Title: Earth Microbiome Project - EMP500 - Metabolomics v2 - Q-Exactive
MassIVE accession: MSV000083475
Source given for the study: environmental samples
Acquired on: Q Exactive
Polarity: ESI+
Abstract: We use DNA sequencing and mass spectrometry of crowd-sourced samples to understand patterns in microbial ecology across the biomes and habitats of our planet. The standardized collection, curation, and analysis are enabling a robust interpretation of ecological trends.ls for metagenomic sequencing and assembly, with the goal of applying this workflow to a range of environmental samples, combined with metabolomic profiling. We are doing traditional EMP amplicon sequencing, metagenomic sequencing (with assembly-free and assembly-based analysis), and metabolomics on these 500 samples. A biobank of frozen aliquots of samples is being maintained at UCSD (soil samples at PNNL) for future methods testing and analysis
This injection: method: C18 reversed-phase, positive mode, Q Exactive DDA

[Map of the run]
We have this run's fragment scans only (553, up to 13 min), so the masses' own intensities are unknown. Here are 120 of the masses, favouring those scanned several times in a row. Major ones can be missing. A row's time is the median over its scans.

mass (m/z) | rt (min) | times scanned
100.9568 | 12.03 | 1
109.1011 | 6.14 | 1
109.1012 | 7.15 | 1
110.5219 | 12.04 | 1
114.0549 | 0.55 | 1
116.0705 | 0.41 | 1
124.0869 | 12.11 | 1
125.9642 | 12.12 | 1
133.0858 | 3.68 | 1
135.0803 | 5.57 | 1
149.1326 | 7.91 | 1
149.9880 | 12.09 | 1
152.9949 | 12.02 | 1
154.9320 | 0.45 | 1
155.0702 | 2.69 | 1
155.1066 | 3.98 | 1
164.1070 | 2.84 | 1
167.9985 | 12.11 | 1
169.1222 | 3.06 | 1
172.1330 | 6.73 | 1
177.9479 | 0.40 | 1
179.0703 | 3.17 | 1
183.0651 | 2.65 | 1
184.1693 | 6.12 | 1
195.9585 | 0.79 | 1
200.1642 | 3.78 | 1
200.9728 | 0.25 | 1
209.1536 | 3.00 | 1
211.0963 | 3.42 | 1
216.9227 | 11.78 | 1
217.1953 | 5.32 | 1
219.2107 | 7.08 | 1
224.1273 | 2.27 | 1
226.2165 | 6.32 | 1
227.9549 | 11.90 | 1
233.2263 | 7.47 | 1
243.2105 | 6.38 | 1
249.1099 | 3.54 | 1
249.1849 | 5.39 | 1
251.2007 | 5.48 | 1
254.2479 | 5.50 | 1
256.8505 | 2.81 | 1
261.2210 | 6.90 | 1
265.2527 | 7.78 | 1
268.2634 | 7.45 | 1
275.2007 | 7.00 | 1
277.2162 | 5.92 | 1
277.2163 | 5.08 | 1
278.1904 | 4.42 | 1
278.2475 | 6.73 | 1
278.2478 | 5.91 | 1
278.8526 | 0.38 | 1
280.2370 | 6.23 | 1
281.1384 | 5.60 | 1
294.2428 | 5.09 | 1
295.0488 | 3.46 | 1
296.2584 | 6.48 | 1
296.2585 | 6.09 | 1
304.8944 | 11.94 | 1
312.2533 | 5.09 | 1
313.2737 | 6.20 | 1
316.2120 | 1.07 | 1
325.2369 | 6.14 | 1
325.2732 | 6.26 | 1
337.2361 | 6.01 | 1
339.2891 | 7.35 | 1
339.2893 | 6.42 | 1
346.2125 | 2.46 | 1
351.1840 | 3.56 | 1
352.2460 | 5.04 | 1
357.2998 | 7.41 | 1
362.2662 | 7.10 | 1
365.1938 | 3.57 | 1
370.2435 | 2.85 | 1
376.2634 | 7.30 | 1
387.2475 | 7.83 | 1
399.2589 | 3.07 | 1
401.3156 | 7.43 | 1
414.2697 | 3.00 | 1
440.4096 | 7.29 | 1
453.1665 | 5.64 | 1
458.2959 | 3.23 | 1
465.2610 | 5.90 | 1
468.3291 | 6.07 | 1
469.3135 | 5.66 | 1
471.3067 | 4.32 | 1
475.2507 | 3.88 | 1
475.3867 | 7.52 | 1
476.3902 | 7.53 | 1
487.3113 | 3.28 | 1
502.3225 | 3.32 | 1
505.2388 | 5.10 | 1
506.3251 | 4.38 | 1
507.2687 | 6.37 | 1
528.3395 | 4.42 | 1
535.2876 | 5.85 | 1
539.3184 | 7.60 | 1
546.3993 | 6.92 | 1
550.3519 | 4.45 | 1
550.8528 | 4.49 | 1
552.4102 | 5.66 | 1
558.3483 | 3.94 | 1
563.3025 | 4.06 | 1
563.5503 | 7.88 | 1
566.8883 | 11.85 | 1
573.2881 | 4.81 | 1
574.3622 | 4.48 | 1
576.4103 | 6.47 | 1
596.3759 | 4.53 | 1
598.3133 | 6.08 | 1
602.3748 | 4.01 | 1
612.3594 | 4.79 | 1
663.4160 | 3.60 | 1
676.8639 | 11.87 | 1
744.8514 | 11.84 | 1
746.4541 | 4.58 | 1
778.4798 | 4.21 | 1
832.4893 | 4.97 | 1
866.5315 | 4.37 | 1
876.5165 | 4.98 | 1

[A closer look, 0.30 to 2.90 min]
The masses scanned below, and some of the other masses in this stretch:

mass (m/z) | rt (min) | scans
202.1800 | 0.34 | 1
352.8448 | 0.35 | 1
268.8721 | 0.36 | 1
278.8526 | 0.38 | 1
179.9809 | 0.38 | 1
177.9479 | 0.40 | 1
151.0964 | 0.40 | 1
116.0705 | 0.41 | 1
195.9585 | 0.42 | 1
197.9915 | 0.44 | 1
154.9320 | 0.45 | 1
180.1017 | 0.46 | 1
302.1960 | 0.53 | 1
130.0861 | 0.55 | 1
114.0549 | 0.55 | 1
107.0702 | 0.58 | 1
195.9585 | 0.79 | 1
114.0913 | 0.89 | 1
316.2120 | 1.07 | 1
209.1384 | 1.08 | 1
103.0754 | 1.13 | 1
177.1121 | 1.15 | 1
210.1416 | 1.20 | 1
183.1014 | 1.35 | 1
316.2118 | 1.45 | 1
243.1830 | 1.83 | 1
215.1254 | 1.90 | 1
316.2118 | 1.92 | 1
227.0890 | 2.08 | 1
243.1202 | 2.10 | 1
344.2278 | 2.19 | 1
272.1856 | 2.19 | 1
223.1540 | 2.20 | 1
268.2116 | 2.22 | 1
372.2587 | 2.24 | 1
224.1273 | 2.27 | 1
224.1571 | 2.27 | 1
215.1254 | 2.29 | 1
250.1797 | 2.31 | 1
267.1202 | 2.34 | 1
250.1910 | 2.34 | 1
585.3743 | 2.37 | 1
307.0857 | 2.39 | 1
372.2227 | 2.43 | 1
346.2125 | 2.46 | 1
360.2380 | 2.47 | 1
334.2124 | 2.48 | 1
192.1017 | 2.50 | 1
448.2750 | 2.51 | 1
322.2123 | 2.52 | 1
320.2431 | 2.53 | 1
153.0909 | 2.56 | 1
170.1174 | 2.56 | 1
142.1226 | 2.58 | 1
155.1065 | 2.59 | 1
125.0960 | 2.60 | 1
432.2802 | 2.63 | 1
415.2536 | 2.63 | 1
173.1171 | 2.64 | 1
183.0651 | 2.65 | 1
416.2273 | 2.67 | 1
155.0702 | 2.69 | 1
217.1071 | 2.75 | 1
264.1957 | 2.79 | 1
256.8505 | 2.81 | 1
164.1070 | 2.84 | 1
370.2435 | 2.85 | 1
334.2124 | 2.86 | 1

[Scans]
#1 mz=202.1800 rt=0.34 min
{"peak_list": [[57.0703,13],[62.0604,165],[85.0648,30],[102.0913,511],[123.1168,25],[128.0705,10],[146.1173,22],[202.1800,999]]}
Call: [M+H]+, C11H23NO2, CC1(C)CC(O)CC(C)(C)N1CCO, 4-Hydroxy-1-(2-hydroxyethyl)-2,2,6,6-tetramethylpiperidine [level 2].
Peak assignments: m/z 62.0604 C2H8NO+; m/z 85.0648 C5H9O+; m/z 102.0913 C5H12NO+; m/z 123.1168 C9H15+; m/z 146.1173 C7H16NO2+; m/z 202.1800 C11H24NO2+ (precursor)

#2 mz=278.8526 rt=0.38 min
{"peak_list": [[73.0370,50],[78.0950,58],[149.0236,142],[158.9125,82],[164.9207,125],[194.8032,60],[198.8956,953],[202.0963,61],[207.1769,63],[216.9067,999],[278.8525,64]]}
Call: Reads as inorganic or metal-containing ion.

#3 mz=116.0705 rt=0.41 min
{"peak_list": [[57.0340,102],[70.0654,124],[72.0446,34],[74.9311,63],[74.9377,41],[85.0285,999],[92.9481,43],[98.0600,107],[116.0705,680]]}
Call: C5H10NO2+; most likely C5H9NO2 as [M+H]+. No structure assigned.
Peak assignments: m/z 57.0340 C3H5O+; m/z 70.0654 C4H8N+; m/z 85.0285 C4H5O2+; m/z 98.0600 C5H8NO+; m/z 116.0705 C5H10NO2+ (precursor)
Ranked candidates for C5H9NO2 [M+H]+: N-Methylacetoacetamide, CNC(=O)CC(C)=O: 18%; something else: 82%

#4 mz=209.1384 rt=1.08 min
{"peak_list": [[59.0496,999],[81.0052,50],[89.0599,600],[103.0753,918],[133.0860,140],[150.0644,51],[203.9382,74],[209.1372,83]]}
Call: [M+H]+ of C9H20O5, probably COCCOCCOCCOCCO. Class: Organooxygen compounds.
Peak assignments: m/z 59.0496 C3H7O+; m/z 89.0599 C4H9O2+; m/z 103.0753 C5H11O2+ from *CCOCCOC; m/z 133.0860 C6H13O3+; m/z 209.1372 C9H21O5+ (precursor)
Ranked candidates for C9H20O5 [M+H]+: COCCOCCOCCOCCO: 82%; something else: 18%

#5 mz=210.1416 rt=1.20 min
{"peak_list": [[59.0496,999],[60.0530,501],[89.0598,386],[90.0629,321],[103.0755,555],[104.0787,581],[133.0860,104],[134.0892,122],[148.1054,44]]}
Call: [M+H]+ of C9H20O5, probably COCCOCCOCCOCCO. Class: Organooxygen compounds. What was isolated is the M+1 isotope of that ion.

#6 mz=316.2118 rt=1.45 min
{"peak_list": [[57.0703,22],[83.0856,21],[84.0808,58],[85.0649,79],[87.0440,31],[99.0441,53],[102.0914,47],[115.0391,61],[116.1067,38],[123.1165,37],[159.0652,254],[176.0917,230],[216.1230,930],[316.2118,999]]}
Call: [M+H]+ of C16H29NO5; best candidate, uncertain: COC(=O)CCC(=O)OCCN1C(C)(C)CC(O)CC1(C)C.
Peak assignments: m/z 84.0808 C5H10N+; m/z 85.0649 C5H9O+; m/z 99.0441 C5H7O2+; m/z 102.0914 C5H12NO+; m/z 115.0391 C5H7O3+; m/z 116.1067 C6H14NO+; m/z 159.0652 C7H11O4+; m/z 176.0917 C7H14NO4+; m/z 216.1230 C10H18NO4+; m/z 316.2118 C16H30NO5+ (precursor)
Ranked candidates for C16H29NO5 [M+H]+: COC(=O)CCC(=O)OCCN1C(C)(C)CC(O)CC1(C)C: 66%; C=C(CC(=O)OC)OOCCN1C(C)(C)CC(O)CC1(C)C: 6%; COC(=O)CCC(=O)OCCN1C(C)(C)CCC(O)C1(C)C: 3%; something else: 25%

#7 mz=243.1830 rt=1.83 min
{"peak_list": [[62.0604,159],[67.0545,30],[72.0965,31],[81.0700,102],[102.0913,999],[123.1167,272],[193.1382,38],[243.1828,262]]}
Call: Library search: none. No formula scored well. Low-mass fragments fit 123.1167 C9H15+, 102.0913 C5H12NO+, 81.0700 C6H9+, 62.0604 C2H8NO+.

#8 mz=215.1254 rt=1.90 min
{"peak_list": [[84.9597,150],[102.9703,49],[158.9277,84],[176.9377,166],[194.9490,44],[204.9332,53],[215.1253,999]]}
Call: Reads as inorganic or metal-containing ion.

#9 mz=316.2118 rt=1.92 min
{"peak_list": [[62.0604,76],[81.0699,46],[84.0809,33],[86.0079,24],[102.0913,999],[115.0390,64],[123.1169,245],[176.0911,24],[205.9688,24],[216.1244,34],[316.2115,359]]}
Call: C16H30NO5+; most likely C16H29NO5 as [M+H]+. No structure assigned. Class: Fatty Acyls.
Peak assignments: m/z 62.0604 C2H8NO+; m/z 81.0699 C6H9+; m/z 102.0913 C5H12NO+; m/z 115.0390 C5H7O3+; m/z 123.1169 C9H15+; m/z 316.2115 C16H30NO5+ (precursor)
Ranked candidates for C16H29NO5 [M+H]+: COC(=O)CCC(=O)OCCN1C(C)(C)CC(O)CC1(C)C: 11%; CC1(C)CC(OC(=O)CCCC(=O)O)CC(C)(C)N1CCO (in silico): 3%; COC(=O)CCC(=O)OC1CC(C)(C)N(CCO)C(C)(C)C1 (in silico): 3%; something else: 83%

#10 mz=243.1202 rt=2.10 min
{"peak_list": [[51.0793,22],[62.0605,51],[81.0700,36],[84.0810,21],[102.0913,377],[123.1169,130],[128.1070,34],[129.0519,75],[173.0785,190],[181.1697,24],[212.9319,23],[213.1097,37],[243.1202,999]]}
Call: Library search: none. No formula scored well. Low-mass fragments fit 102.0913 C5H12NO+, 84.0810 C5H10N+, 81.0700 C6H9+, 62.0605 C2H8NO+.

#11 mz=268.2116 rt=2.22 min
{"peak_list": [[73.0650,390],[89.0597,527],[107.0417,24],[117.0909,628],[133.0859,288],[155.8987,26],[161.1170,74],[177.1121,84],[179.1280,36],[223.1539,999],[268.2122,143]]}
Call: C12H30NO5+; most likely C12H26O5 as [M+NH4]+. No structure assigned. Class: Organooxygen compounds.
Peak assignments: m/z 73.0650 C4H9O+; m/z 89.0597 C4H9O2+; m/z 117.0909 C6H13O2+; m/z 133.0859 C6H13O3+; m/z 223.1539 C10H23O5+; m/z 268.2122 C12H30NO5+ (precursor)
Ranked candidates for C12H26O5 [M+NH4]+: 3,6,9,12,15-Pentaoxaheptadecane, CCOCCOCCOCCOCCOCC: 10%; something else: 90%

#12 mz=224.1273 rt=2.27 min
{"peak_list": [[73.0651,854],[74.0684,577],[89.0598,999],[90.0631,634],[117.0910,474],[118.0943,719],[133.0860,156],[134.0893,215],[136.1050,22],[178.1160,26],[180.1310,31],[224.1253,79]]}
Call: Ion formula probably C12H18NO3+. This scan alone may not settle the call.
Peak assignments: m/z 73.0651 C4H9O+; m/z 117.0910 C6H13O2+

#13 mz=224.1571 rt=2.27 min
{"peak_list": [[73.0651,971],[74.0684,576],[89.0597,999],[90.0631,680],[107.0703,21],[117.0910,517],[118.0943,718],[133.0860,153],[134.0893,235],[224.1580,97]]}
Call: [M+H]+ of C10H22O5, probably 3,6,9,12-Tetraoxatetradecan-1-ol, CCOCCOCCOCCOCCO. Class: Organooxygen compounds. What was isolated is the M+1 isotope of that ion.

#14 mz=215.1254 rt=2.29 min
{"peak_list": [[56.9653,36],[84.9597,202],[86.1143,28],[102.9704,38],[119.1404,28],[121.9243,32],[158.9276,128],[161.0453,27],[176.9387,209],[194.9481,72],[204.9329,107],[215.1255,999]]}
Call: Reads as inorganic or metal-containing ion.

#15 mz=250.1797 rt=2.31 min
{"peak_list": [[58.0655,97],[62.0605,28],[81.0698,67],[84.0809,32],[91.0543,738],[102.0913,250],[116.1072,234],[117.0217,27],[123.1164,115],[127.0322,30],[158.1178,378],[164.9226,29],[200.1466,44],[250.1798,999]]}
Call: C15H24NO2+; most likely C15H24NO2 as [M]+. No structure assigned. Class: Benzene and substituted derivatives.
Peak assignments: m/z 58.0655 C3H8N+; m/z 81.0698 C6H9+; m/z 84.0809 C5H10N+; m/z 91.0543 C7H7+; m/z 102.0913 C5H12NO+; m/z 116.1072 C6H14NO+; m/z 123.1164 C9H15+; m/z 158.1178 C8H16NO2+; m/z 250.1798 C15H24NO2+ (precursor)
Ranked candidates for C15H24NO2 [M]+: C[N+](C)(CCCCCC(=O)O)Cc1ccccc1 (in silico): 23%; something else: 77%

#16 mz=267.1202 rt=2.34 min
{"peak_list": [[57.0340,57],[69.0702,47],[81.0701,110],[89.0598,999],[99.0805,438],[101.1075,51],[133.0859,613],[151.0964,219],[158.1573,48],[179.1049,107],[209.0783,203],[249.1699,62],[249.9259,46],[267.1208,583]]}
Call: Ion formula C12H20NaO5+; adduct and structure open. This scan alone may not settle the call.
Peak assignments: m/z 57.0340 C3H5O+; m/z 69.0702 C5H9+; m/z 81.0701 C6H9+; m/z 89.0598 C4H9O2+; m/z 99.0805 C6H11O+; m/z 133.0859 C6H13O3+; m/z 151.0964 C6H15O4+; m/z 179.1049 C9H16NaO2+; m/z 209.0783 C9H14NaO4+; m/z 267.1208 C12H20NaO5+ (precursor)

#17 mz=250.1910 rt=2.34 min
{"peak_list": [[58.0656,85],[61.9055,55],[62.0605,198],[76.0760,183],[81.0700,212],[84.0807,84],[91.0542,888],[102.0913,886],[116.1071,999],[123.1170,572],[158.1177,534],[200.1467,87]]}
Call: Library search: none. Ranked ion formulas (unconfirmed): C14H24N3O+ 0.67. The first would be C14H23N3O as [M+H]+. Assuming C14H24N3O+: fragment formulas: 123.1170 C9H15+, 116.1071 C6H14NO+, 102.0913 C5H12NO+, 91.0542 C7H7+, 84.0807 C5H10N+, 81.0700 C6H9+, 76.0760 C3H10NO+, 62.0605 C2H8NO+, 58.0656 C3H8N+.

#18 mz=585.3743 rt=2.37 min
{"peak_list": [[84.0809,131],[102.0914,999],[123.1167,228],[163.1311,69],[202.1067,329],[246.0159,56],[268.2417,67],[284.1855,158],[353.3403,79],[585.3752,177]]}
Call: Ion formula probably C30H53N2O9+.
Peak assignments: m/z 84.0809 C5H10N+; m/z 102.0914 C5H12NO+; m/z 123.1167 C9H15+; m/z 202.1067 C9H16NO4+; m/z 284.1855 C15H26NO4+; m/z 353.3403 C23H45O2+; m/z 585.3752 C30H53N2O9+ (precursor)
Ranked candidates for C30H52N2O9 [M+H]+: CC1(C)CC(OC(=O)CCC(=O)OC2CC(C)(C)N(CCOC(=O)CCC(=O)O)C(C)(C)C2)CC(C)(C)N1CCO (in silico): 10%; something else: 90%

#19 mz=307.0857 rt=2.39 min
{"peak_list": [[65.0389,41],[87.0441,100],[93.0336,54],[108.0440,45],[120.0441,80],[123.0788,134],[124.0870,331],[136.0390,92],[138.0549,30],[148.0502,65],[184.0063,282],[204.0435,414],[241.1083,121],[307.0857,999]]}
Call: [M+H]+ of C13H14N4O3S, probably Cc1cc(C)nc(NS(=O)(=O)c2ccc(NC=O)cc2)n1. Class: Benzene and substituted derivatives.
Peak assignments: m/z 65.0389 C5H5+; m/z 87.0441 C4H7O2+; m/z 93.0336 C6H5O+; m/z 108.0440 C6H6NO+; m/z 120.0441 C7H6NO+ from *c1ccc(NC=O)cc1; m/z 123.0788 C6H9N3+•; m/z 124.0870 C6H10N3+ from *Nc1nc(C)cc(C)n1; m/z 136.0390 C7H6NO2+; m/z 138.0549 C7H8NO2+; m/z 148.0502 C7H6N3O+; m/z 184.0063 C7H6NO3S+ from *S(=O)(=O)c1ccc(NC=O)cc1; m/z 204.0435 C6H10N3O3S+; m/z 241.1083 C13H13N4O+; m/z 307.0857 C13H15N4O3S+ (precursor)
Ranked candidates for C13H14N4O3S [M+H]+: Cc1cc(C)nc(NS(=O)(=O)c2ccc(NC=O)cc2)n1: 73%; something else: 27%

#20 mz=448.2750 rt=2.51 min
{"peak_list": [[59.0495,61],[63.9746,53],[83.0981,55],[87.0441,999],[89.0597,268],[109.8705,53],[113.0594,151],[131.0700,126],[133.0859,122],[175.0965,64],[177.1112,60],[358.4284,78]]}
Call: Ion formula probably C18H42NO11+.
Peak assignments: m/z 59.0495 C3H7O+; m/z 87.0441 C4H7O2+; m/z 89.0597 C4H9O2+; m/z 113.0594 C6H9O2+; m/z 131.0700 C6H11O3+; m/z 133.0859 C6H13O3+; m/z 175.0965 C8H15O4+; m/z 177.1112 C8H17O4+

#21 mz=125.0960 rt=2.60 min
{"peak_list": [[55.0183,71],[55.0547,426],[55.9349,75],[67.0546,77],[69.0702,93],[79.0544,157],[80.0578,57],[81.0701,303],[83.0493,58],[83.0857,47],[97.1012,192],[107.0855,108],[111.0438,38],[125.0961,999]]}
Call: C8H13O+; most likely C8H12O as [M+H]+. No structure assigned.
Peak assignments: m/z 55.0183 C3H3O+; m/z 55.0547 C4H7+; m/z 67.0546 C5H7+; m/z 69.0702 C5H9+; m/z 79.0544 C6H7+; m/z 81.0701 C6H9+; m/z 83.0493 C5H7O+; m/z 83.0857 C6H11+; m/z 97.1012 C7H13+; m/z 107.0855 C8H11+; m/z 125.0961 C8H13O+ (precursor)

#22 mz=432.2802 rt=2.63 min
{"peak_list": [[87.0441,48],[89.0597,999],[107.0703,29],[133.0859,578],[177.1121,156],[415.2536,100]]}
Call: [M+NH4]+ of C18H38O10, probably Nonaethylene glycol, OCCOCCOCCOCCOCCOCCOCCOCCOCCO. Class: Organooxygen compounds.
Peak assignments: m/z 87.0441 C4H7O2+; m/z 89.0597 C4H9O2+ from *CCOCCO; m/z 133.0859 C6H13O3+ from *CCOCCOCCO; m/z 177.1121 C8H17O4+ from *CCOCCOCCOCCO; m/z 415.2536 C18H39O10+
Ranked candidates for C18H38O10 [M+NH4]+: Nonaethylene glycol, OCCOCCOCCOCCOCCOCCOCCOCCOCCO: 88%; something else: 12%

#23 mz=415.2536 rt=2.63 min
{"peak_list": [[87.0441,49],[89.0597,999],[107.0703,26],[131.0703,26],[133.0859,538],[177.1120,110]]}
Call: Elutes with scan 22, and the two masses fit one molecule, C18H38O10, as [M+NH4]+ there and [M+H]+ here. Best structure, with high confidence: Nonaethylene glycol, OCCOCCOCCOCCOCCOCCOCCOCCOCCO (C18H38O10, [M+H]+). Class: Organooxygen compounds.
Peak assignments: m/z 87.0441 C4H7O2+; m/z 89.0597 C4H9O2+ from *CCOCCO; m/z 133.0859 C6H13O3+ from *CCOCCOCCO; m/z 177.1120 C8H17O4+ from *CCOCCOCCOCCO
Ranked candidates for C18H38O10 [M+H]+: Nonaethylene glycol, OCCOCCOCCOCCOCCOCCOCCOCCOCCO: 92%; something else: 8%

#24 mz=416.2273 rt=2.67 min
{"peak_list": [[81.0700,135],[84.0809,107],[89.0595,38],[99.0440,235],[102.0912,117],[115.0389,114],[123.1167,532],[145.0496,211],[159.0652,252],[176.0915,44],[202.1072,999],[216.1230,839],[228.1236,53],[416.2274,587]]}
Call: C20H34NO8+; most likely C20H33NO8 as [M+H]+. No structure assigned.
Peak assignments: m/z 81.0700 C6H9+; m/z 84.0809 C5H10N+; m/z 99.0440 C5H7O2+; m/z 102.0912 C5H12NO+; m/z 115.0389 C5H7O3+; m/z 123.1167 C9H15+; m/z 145.0496 C6H9O4+; m/z 159.0652 C7H11O4+; m/z 176.0915 C7H14NO4+; m/z 202.1072 C9H16NO4+; m/z 216.1230 C10H18NO4+; m/z 228.1236 C11H18NO4+; m/z 416.2274 C20H34NO8+ (precursor)

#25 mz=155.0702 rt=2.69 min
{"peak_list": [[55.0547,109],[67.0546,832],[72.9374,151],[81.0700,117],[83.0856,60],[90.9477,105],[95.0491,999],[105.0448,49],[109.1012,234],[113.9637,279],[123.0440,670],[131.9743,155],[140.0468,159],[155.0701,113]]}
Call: Ion formula C8H11O3+; adduct and structure open. May be an in-source fragment.
Peak assignments: m/z 55.0547 C4H7+; m/z 67.0546 C5H7+; m/z 81.0700 C6H9+; m/z 83.0856 C6H11+; m/z 95.0491 C6H7O+; m/z 123.0440 C7H7O2+; m/z 140.0468 C7H8O3+•; m/z 155.0701 C8H11O3+ (precursor)

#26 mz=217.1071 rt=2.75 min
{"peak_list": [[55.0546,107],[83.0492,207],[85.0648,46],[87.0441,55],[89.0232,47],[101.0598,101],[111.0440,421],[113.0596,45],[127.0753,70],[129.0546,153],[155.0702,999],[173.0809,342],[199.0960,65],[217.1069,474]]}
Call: Ion formula C10H17O5+; adduct and structure open.
Peak assignments: m/z 55.0546 C4H7+; m/z 83.0492 C5H7O+; m/z 85.0648 C5H9O+; m/z 87.0441 C4H7O2+; m/z 89.0232 C3H5O3+; m/z 101.0598 C5H9O2+; m/z 111.0440 C6H7O2+; m/z 113.0596 C6H9O2+; m/z 127.0753 C7H11O2+; m/z 129.0546 C6H9O3+; m/z 155.0702 C8H11O3+; m/z 173.0809 C8H13O4+; m/z 199.0960 C10H15O4+; m/z 217.1069 C10H17O5+ (precursor)

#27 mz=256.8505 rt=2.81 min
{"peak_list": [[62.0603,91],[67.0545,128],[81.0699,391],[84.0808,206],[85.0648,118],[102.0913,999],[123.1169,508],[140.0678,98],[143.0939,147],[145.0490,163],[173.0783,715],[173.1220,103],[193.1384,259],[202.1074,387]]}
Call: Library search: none. No formula scored well.

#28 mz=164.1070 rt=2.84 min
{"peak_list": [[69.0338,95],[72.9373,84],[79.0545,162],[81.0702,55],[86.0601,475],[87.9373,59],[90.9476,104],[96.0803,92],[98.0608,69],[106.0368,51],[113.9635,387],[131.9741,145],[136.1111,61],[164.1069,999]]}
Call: Ion formula C10H14NO+; adduct and structure open.
Peak assignments: m/z 69.0338 C4H5O+; m/z 79.0545 C6H7+; m/z 81.0702 C6H9+; m/z 86.0601 C4H8NO+; m/z 96.0803 C6H10N+; m/z 98.0608 C5H8NO+; m/z 136.1111 C9H14N+; m/z 164.1069 C10H14NO+ (precursor)

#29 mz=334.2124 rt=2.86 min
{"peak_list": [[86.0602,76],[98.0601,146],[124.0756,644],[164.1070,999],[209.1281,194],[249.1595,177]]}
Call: C18H28N3O3+; most likely C18H27N3O3 as [M+H]+. No structure assigned.
Peak assignments: m/z 86.0602 C4H8NO+; m/z 98.0601 C5H8NO+; m/z 124.0756 C7H10NO+; m/z 164.1070 C10H14NO+; m/z 209.1281 C11H17N2O2+; m/z 249.1595 C14H21N2O2+
Ranked candidates for C18H27N3O3 [M+H]+: O=C1CCCN1C=CCC(CCN1CCCC1=O)N1CCCC1=O (in silico): 7%; O=C1CCCN1C1CC(N2CCCC2=O)CC(N2CCCC2=O)C1 (in silico): 3%; something else: 90%

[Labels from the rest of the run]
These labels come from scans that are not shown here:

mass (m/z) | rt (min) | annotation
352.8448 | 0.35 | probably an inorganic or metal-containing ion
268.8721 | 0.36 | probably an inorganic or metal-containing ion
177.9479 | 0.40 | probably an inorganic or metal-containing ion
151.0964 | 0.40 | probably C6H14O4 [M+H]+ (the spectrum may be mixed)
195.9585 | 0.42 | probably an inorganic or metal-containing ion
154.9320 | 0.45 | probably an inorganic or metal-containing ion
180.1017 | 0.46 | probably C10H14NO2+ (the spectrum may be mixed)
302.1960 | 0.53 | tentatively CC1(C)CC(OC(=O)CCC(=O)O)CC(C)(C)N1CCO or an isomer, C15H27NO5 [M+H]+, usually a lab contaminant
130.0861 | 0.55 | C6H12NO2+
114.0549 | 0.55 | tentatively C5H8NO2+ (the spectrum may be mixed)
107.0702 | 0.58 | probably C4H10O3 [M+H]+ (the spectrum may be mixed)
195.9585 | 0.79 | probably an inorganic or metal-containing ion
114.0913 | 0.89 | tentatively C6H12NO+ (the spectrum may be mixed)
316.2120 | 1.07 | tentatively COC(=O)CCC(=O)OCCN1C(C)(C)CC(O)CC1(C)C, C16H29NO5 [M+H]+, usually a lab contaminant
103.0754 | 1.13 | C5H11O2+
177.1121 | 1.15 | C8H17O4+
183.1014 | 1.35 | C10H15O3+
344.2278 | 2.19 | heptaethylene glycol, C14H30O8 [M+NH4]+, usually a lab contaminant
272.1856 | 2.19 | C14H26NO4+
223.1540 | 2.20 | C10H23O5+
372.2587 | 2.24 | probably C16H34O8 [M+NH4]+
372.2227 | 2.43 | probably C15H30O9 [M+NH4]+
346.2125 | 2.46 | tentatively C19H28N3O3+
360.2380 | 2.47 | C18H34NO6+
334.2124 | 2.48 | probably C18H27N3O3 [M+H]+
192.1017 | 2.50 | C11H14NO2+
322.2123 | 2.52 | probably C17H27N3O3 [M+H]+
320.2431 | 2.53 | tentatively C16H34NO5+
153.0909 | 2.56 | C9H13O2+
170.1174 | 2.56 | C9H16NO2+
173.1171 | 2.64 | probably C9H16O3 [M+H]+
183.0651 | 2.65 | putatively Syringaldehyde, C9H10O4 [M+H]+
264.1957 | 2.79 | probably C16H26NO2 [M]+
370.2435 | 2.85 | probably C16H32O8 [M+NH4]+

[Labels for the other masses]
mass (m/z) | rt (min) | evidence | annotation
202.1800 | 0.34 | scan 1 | putatively 4-Hydroxy-1-(2-hydroxyethyl)-2,2,6,6-tetramethylpiperidine, C11H23NO2 [M+H]+, usually a lab contaminant
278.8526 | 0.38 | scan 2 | probably an inorganic or metal-containing ion
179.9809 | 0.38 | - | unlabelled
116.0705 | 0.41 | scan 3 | probably C5H9NO2 [M+H]+
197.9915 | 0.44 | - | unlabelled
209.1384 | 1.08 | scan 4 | likely COCCOCCOCCOCCO, C9H20O5 [M+H]+, usually a lab contaminant
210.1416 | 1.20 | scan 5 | perhaps an isotope peak of C9H21O5+
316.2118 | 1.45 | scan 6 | tentatively COC(=O)CCC(=O)OCCN1C(C)(C)CC(O)CC1(C)C, C16H29NO5 [M+H]+, usually a lab contaminant
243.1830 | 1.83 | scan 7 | unlabelled
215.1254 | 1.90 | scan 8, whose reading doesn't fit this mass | unlabelled
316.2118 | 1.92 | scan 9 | probably C16H29NO5 [M+H]+
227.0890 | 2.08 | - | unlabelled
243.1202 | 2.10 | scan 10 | unlabelled
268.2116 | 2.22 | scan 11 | probably C12H26O5 [M+NH4]+
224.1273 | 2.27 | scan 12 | tentatively C12H18NO3+
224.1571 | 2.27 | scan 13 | perhaps an isotope peak of C10H23O5+
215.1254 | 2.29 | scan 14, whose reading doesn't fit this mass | unlabelled
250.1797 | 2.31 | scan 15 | probably C15H24NO2 [M]+
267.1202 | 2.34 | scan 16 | probably C12H20NaO5+
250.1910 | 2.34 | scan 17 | unlabelled
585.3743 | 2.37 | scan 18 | tentatively C30H53N2O9+
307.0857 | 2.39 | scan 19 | likely Cc1cc(C)nc(NS(=O)(=O)c2ccc(NC=O)cc2)n1, C13H14N4O3S [M+H]+
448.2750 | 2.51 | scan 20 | tentatively C18H42NO11+
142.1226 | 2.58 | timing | probably [M+NH4]+ of the molecule that gives 125.0960 (C8H12O)
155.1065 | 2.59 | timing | probably [M+H-H2O]+ of the molecule that gives 173.1171 (C9H16O3)
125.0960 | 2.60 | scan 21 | probably C8H12O [M+H]+
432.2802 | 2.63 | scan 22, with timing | probably [M+NH4]+ of the molecule that gives 415.2536 (Nonaethylene glycol), usually a lab contaminant
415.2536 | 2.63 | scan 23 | Nonaethylene glycol, C18H38O10 [M+H]+, usually a lab contaminant
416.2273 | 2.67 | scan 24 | probably C20H33NO8 [M+H]+
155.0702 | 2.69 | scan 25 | C8H11O3+
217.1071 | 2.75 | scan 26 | C10H17O5+
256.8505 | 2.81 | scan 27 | unlabelled
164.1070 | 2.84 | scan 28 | C10H14NO+
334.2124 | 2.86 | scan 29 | probably C18H27N3O3 [M+H]+

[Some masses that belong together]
- At 2.60 min, 2 masses probably come from one molecule, C8H12O: 125.0960 [M+H]+ and 142.1226 [M+NH4]+.
- At 2.63 min, 2 masses probably come from one molecule, Nonaethylene glycol (C18H38O10), usually a lab contaminant: 415.2536 [M+H]+ and 432.2802 [M+NH4]+.
- At 2.64 min, 2 masses probably come from one molecule, C9H16O3: 173.1171 [M+H]+ and 155.1065 [M+H-H2O]+.